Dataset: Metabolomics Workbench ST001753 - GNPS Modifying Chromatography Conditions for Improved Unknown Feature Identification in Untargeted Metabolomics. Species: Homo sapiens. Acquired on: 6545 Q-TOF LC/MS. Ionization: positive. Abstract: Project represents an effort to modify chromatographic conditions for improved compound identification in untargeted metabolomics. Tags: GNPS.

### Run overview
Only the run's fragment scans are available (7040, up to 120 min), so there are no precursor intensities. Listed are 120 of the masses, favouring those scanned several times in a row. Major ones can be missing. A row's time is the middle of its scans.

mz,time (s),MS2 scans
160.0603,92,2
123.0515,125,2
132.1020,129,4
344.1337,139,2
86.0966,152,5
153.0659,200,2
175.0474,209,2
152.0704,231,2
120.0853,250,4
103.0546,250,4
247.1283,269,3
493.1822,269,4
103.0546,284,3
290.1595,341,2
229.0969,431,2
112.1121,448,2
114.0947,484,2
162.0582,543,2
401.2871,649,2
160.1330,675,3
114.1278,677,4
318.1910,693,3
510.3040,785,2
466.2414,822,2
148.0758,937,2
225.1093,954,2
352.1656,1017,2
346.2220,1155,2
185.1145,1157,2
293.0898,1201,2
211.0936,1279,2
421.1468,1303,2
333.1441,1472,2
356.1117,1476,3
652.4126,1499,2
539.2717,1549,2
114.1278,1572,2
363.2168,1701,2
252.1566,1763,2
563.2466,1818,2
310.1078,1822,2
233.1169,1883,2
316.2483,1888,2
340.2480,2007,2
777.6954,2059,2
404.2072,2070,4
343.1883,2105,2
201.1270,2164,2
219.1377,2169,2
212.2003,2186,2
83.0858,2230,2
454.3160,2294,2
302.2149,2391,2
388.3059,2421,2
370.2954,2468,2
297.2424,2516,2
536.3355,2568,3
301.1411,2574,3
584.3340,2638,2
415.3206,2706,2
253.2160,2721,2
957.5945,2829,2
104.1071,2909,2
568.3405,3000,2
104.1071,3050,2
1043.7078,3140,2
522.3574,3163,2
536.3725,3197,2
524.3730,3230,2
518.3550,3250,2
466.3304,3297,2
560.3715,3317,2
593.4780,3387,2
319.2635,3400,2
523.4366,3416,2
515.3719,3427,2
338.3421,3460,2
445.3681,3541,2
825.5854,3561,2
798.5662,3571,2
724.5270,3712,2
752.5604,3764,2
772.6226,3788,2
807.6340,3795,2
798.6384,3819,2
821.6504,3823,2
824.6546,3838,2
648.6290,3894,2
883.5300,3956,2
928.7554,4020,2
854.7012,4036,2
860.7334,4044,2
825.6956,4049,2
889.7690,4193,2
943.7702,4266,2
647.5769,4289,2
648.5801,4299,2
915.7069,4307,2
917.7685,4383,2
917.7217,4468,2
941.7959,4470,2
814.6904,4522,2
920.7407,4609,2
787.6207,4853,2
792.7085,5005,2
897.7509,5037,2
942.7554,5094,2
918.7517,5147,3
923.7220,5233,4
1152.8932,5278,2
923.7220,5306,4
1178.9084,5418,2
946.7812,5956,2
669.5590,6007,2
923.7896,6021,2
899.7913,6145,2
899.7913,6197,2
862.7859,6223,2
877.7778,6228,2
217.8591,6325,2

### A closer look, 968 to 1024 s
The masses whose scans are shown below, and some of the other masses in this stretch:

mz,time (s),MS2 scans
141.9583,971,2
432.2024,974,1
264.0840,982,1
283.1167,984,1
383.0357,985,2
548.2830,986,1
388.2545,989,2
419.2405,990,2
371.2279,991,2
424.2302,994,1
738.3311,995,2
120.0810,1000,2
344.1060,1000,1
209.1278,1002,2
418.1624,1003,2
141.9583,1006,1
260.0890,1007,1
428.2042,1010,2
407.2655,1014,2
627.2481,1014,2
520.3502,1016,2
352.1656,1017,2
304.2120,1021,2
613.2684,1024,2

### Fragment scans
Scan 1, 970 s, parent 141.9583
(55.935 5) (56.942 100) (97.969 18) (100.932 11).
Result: Likely inorganic or metal-containing ion.

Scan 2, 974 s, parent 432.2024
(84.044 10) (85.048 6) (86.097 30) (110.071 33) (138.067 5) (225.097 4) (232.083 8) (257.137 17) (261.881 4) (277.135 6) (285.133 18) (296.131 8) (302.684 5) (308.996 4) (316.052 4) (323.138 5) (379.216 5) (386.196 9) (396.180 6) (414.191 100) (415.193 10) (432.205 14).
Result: Neutral losses: H2O to 414.191. Fragments with one fitting formula: 110.071 C5H8N3+, 84.044 C4H6NO+. Commonly read as 110.071 (histidine immonium), though other structures fit.

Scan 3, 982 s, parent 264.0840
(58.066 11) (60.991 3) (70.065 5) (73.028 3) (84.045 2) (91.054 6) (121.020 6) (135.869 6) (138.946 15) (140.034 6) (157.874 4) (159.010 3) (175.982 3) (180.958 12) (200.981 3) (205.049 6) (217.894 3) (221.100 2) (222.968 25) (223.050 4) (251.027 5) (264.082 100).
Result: Fragments with one fitting formula: 140.034 C6H6NO3+, 91.054 C7H7+, 73.028 C3H5O2+, 70.065 C4H8N+, 58.066 C3H8N+. Commonly read as 91.054 (benzyl or tropylium), 70.065 (proline immonium), though other structures fit.

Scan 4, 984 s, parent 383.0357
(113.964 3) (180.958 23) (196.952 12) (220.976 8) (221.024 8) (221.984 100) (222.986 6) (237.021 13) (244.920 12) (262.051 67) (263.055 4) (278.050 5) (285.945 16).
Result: Likely inorganic or metal-containing ion.

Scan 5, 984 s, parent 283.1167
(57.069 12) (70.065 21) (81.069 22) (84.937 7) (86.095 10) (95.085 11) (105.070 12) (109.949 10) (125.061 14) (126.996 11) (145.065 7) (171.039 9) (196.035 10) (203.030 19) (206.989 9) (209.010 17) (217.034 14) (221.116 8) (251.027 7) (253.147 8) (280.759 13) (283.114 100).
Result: Fragments with one fitting formula: 105.070 C8H9+, 95.085 C7H11+, 81.069 C6H9+, 70.065 C4H8N+, 57.069 C4H9+. Commonly read as 70.065 (proline immonium), though other structures fit.

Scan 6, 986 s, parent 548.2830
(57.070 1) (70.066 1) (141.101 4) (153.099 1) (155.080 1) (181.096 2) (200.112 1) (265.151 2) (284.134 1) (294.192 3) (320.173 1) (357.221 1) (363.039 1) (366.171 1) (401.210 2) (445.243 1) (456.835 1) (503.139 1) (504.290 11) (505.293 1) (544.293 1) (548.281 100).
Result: Neutral losses: CO2 to 504.290. Fragments with one fitting formula: 57.070 C4H9+.

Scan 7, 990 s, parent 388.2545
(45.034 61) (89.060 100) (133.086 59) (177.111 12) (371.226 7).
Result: [M+NH4]+ of C16H34O9, probably Octaethylene glycol, OCCOCCOCCOCCOCCOCCOCCOCCO. Class: Organooxygen compounds.
Peaks: 45.034 = C2H5O+ | 89.060 = C4H9O2+ (piece *CCOCCO) | 133.086 = C6H13O3+ (piece *CCOCCOCCO) | 177.111 = C8H17O4+ (piece *CCOCCOCCOCCO) | 371.226 = C16H35O9+
Candidates for C16H34O9 [M+NH4]+, with the chance of each: Octaethylene glycol, OCCOCCOCCOCCOCCOCCOCCOCCO, p=87% | none of these, p=13%

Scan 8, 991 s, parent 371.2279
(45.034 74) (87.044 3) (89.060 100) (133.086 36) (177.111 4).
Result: Comes out with scan 7, and the two masses fit one molecule, C16H34O9, as [M+NH4]+ there and [M+H]+ here. [M+H]+ of C16H34O9, probably Octaethylene glycol, OCCOCCOCCOCCOCCOCCOCCOCCO. Class: Organooxygen compounds.
Peaks: 45.034 = C2H5O+ | 89.060 = C4H9O2+ (piece *CCOCCO) | 133.086 = C6H13O3+ (piece *CCOCCOCCO) | 177.111 = C8H17O4+ (piece *CCOCCOCCOCCO)
Candidates for C16H34O9 [M+H]+, with the chance of each: Octaethylene glycol, OCCOCCOCCOCCOCCOCCOCCOCCO, p=86% | none of these, p=14%

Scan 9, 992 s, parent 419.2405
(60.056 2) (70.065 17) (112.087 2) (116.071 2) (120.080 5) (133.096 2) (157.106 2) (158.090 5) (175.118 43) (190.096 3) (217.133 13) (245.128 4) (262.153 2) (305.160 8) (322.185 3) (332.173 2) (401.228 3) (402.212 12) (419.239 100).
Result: Tentatively prolylphenylalanylarginine, NC(N)=NCCCC(NC(=O)C(Cc1ccccc1)NC(=O)C1CCCN1)C(=O)O or a related isomer (C20H30N6O4, [M+H]+). Class: Polypeptides.
Peaks: 70.065 = C4H8N+ | 112.087 = C5H10N3+ | 116.071 = C5H10NO2+ | 120.080 = C8H10N+ | 175.118 = C6H15N4O2+ | 190.096 = C10H12N3O+ | 217.133 = C13H17N2O+ | 245.128 = C14H17N2O2+ | 305.160 = C15H21N4O3+ | 401.228 = C20H29N6O3+ | 402.212 = C20H28N5O4+ | 419.239 = C20H31N6O4+ (precursor)
Candidates for C20H30N6O4 [M+H]+, with the chance of each: prolylphenylalanylarginine, NC(N)=NCCCC(NC(=O)C(Cc1ccccc1)NC(=O)C1CCCN1)C(=O)O, p=44% | none of these, p=56%

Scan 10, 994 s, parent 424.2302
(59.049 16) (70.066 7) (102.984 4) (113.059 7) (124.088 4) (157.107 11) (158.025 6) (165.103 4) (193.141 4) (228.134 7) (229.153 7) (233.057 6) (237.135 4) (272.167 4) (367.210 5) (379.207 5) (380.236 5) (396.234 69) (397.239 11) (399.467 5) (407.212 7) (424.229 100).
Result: Neutral losses: CO to 396.234. Fragments with one fitting formula: 59.049 C3H7O+.

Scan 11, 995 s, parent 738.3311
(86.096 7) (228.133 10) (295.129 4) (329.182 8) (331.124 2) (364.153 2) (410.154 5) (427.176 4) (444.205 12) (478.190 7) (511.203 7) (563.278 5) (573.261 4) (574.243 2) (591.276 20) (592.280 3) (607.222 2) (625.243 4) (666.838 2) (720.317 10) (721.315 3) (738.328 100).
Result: Likely formula C32H47N7O13 ([M+H]+, ion C32H48N7O13+).
Peaks: 86.096 = C5H12N+ | 228.133 = C10H18N3O3+ | 329.182 = C14H25N4O5+ | 364.153 = C22H22NO4+ | 410.154 = C18H24N3O8+ | 511.203 = C22H31N4O10+ | 563.278 = C25H43N2O12+ | 573.261 = C26H41N2O12+ | 574.243 = C22H36N7O11+ | 607.222 = C27H35N4O12+ | 625.243 = C26H37N6O12+ | 720.317 = C32H46N7O12+ | 738.328 = C32H48N7O13+ (precursor)
Candidates for C32H47N7O13 [M+H]+, with the chance of each: CCC(C)C(N)C(=O)NC(CC(N)=O)C(=O)NC(C(=O)NC(CC(=O)O)C(=O)NC(Cc1ccccc1)C(=O)NC(CCC(=O)O)C(=O)O)C(C)O (in silico), p=8% | CC(C)CC(N)C(=O)NC(CC(N)=O)C(=O)NC(C(=O)NC(CC(=O)O)C(=O)NC(Cc1ccccc1)C(=O)NC(CCC(=O)O)C(=O)O)C(C)O (in silico), p=4% | none of these, p=88%

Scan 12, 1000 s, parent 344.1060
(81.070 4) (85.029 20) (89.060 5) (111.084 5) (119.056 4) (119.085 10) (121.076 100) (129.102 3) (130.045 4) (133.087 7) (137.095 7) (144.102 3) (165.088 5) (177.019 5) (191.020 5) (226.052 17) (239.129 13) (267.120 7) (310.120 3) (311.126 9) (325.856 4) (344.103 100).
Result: Tentative formulas, best first: C17H18N3O3S+ 0.76. The first would be C17H17N3O3S as [M+H]+. Under C17H18N3O3S+: fragment formulas: 226.052 C10H12NO3S+, 121.076 C7H9N2+, 119.085 C9H11+, 85.029 C4H5O2+, 81.070 C6H9+.

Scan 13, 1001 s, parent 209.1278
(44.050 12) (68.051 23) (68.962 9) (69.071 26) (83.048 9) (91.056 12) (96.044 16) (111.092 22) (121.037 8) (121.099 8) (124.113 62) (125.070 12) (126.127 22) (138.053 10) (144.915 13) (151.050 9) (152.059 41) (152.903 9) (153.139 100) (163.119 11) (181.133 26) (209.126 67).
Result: Neutral losses: CO to 181.133. Fragments with one fitting formula: 153.139 C9H17N2+, 126.127 C8H16N+, 111.092 C6H11N2+.

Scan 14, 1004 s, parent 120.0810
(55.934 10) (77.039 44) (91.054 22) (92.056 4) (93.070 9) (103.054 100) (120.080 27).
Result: Composition C8H10N+; not identified further.
Peaks: 77.039 = C6H5+ | 91.054 = C7H7+ | 93.070 = C7H9+ | 103.054 = C8H7+ | 120.080 = C8H10N+ (precursor)

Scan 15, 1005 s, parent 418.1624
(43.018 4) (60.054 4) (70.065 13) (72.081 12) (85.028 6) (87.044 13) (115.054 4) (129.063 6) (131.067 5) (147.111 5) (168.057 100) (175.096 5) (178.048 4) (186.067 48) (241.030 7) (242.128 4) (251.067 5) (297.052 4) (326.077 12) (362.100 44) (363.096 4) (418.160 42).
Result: Likely formula C19H28ClNO7 ([M+H]+, ion C19H29ClNO7+).
Peaks: 70.065 = C4H8N+ | 72.081 = C4H10N+ | 85.028 = C4H5O2+ | 87.044 = C4H7O2+ | 168.057 = C9H11ClN+ | 175.096 = C8H15O4+ | 186.067 = C9H13ClNO+ | 251.067 = C10H16ClO5+ | 362.100 = C15H21ClNO7+ | 418.160 = C19H29ClNO7+ (precursor)
Candidates for C19H28ClNO7 [M+H]+, with the chance of each: CC(NC(C)(C)C)C(OC1OC(C(=O)O)C(O)C(O)C1O)c1cccc(Cl)c1, p=45% | CC(C(O)c1cccc(Cl)c1)N(C1OC(C(=O)O)C(O)C(O)C1O)C(C)(C)C, p=15% | none of these, p=40%

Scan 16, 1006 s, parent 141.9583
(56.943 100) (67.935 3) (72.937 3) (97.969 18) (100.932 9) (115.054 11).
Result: Likely inorganic or metal-containing ion.

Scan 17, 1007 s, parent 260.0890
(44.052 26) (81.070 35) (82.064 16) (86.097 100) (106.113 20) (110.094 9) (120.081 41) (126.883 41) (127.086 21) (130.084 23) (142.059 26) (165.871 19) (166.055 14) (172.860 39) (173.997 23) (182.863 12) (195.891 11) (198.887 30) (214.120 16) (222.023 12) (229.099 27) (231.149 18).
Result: Tentative composition C12H15NNaO4+. Some main peaks are unassigned, so the spectrum may be mixed.

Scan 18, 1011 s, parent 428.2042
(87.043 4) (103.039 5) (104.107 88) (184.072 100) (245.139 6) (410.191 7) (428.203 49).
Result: [M+H]+ of LPC 9:1;O2, C17H34NO9P.
Peaks: 103.039 = C4H7O3+ | 104.107 = C5H14NO+ | 184.072 = C5H15NO4P+ | 410.191 = C17H33NO8P+ | 428.203 = C17H35NO9P+ (precursor)

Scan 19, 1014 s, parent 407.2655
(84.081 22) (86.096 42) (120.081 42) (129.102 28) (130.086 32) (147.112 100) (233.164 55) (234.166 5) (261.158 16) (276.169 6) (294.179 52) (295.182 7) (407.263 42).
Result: Likely formula C21H34N4O4 ([M+H]+, ion C21H35N4O4+). Class: Polypeptides.
Peaks: 84.081 = C5H10N+ | 86.096 = C5H12N+ | 120.081 = C8H10N+ | 129.102 = C6H13N2O+ | 130.086 = C6H12NO2+ | 147.112 = C6H15N2O2+ | 233.164 = C14H21N2O+ | 261.158 = C15H21N2O2+ | 276.169 = C15H22N3O2+ | 294.179 = C15H24N3O3+ | 407.263 = C21H35N4O4+ (precursor)
Candidates for C21H34N4O4 [M+H]+, with the chance of each: isoleucylphenylalanyllysine, CCC(C)C(N)C(=O)NC(Cc1ccccc1)C(=O)NC(CCCCN)C(=O)O, p=8% | leucylphenylalanyllysine, CC(C)CC(N)C(=O)NC(Cc1ccccc1)C(=O)NC(CCCCN)C(=O)O, p=6% | none of these, p=86%

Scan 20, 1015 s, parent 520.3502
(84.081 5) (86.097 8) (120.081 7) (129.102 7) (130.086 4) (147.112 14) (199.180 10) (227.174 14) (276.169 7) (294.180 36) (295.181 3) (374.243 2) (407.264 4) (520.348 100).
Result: Likely formula C27H45N5O5 ([M+H]+, ion C27H46N5O5+). Class: Polypeptides.
Peaks: 84.081 = C5H10N+ | 86.097 = C5H12N+ | 120.081 = C8H10N+ | 129.102 = C6H13N2O+ | 130.086 = C6H12NO2+ | 147.112 = C6H15N2O2+ | 199.180 = C11H23N2O+ | 276.169 = C15H22N3O2+ | 294.180 = C15H24N3O3+ | 374.243 = C21H32N3O3+ | 407.264 = C21H35N4O4+ | 520.348 = C27H46N5O5+ (precursor)
Candidates for C27H45N5O5 [M+H]+, with the chance of each: CCCCC(N)C(=O)NC(CC(C)C)C(=O)NC(Cc1ccccc1)C(=O)NC(CCCCN)C(=O)O, p=5% | CCC(C)C(N)C(=O)NC(CC(C)C)C(=O)NC(Cc1ccccc1)C(=O)NC(CCCCN)C(=O)O (in silico), p=5% | CCC(C)C(N)C(=O)NC(C(=O)NC(Cc1ccccc1)C(=O)NC(CCCCN)C(=O)O)C(C)CC (in silico), p=3% | CC(C)CC(N)C(=O)NC(CC(C)C)C(=O)NC(Cc1ccccc1)C(=O)NC(CCCCN)C(=O)O (in silico), p=3% | CCC(C)C(NC(=O)C(N)CC(C)C)C(=O)NC(Cc1ccccc1)C(=O)NC(CCCCN)C(=O)O (in silico), p=3% | none of these, p=81%

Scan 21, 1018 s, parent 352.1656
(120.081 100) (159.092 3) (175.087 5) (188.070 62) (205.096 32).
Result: Neutral formula C20H21N3O3 ([M+H]+); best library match H-phe-trp-oh, SMILES NC(Cc1ccccc1)C(=O)NC(Cc1c[nH]c2ccccc12)C(=O)O.
Peaks: 120.081 = C8H10N+ phenylalanine immonium | 159.092 = C10H11N2+ tryptophan immonium | 175.087 = C10H11N2O+ | 188.070 = C11H10NO2+ (piece *C(Cc1c[nH]c2ccccc12)C(=O)O) | 205.096 = C11H13N2O2+ (piece *NC(Cc1c[nH]c2ccccc12)C(=O)O)

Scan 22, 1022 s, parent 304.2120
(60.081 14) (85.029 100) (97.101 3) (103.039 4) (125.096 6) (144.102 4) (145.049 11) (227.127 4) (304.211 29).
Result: [M+H]+ of CAR 8:0;O, C15H29NO5 (rule-based lipid annotation).
Peaks: 60.081 = C3H10N+ | 85.029 = C4H5O2+ | 103.039 = C4H7O3+ | 125.096 = C8H13O+ | 144.102 = C7H14NO2+ | 145.049 = C6H9O4+ | 227.127 = C12H19O4+ | 304.211 = C15H30NO5+ (precursor)

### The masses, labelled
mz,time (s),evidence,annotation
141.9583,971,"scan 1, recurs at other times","probably an inorganic or metal-containing ion (perhaps background, or a peak's tail)"
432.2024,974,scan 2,unknown
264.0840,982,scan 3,unknown
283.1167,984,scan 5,unknown
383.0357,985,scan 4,probably an inorganic or metal-containing ion
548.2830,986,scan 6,unknown
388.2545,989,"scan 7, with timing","probably [M+NH4]+ of the molecule that gives 371.2279 (likely Octaethylene glycol), usually a lab contaminant"
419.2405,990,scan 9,"tentatively prolylphenylalanylarginine or an isomer, C20H30N6O4 [M+H]+"
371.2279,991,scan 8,"likely Octaethylene glycol, C16H34O9 [M+H]+, usually a lab contaminant"
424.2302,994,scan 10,unknown
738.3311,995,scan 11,probably C32H47N7O13 [M+H]+
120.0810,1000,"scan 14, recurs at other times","C8H10N+ (perhaps background, or a peak's tail)"
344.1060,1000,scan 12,unknown
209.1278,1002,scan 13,unknown
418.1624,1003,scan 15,probably C19H28ClNO7 [M+H]+
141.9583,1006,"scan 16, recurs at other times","probably an inorganic or metal-containing ion (perhaps background, or a peak's tail)"
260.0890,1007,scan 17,tentatively C12H15NNaO4+ (the spectrum may be mixed)
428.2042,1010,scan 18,"LPC 9:1;O2, C17H34NO9P [M+H]+"
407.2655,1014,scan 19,probably C21H34N4O4 [M+H]+
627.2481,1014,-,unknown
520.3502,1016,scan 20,probably C27H45N5O5 [M+H]+
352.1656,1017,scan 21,"putatively H-phe-trp-oh, C20H21N3O3 [M+H]+"
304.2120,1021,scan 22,"CAR 8:0;O, C15H29NO5 [M+H]+"
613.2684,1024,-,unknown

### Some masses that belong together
- At 991 s, 2 masses probably come from one molecule, likely Octaethylene glycol (C16H34O9), usually a lab contaminant: 371.2279 [M+H]+ and 388.2545 [M+NH4]+.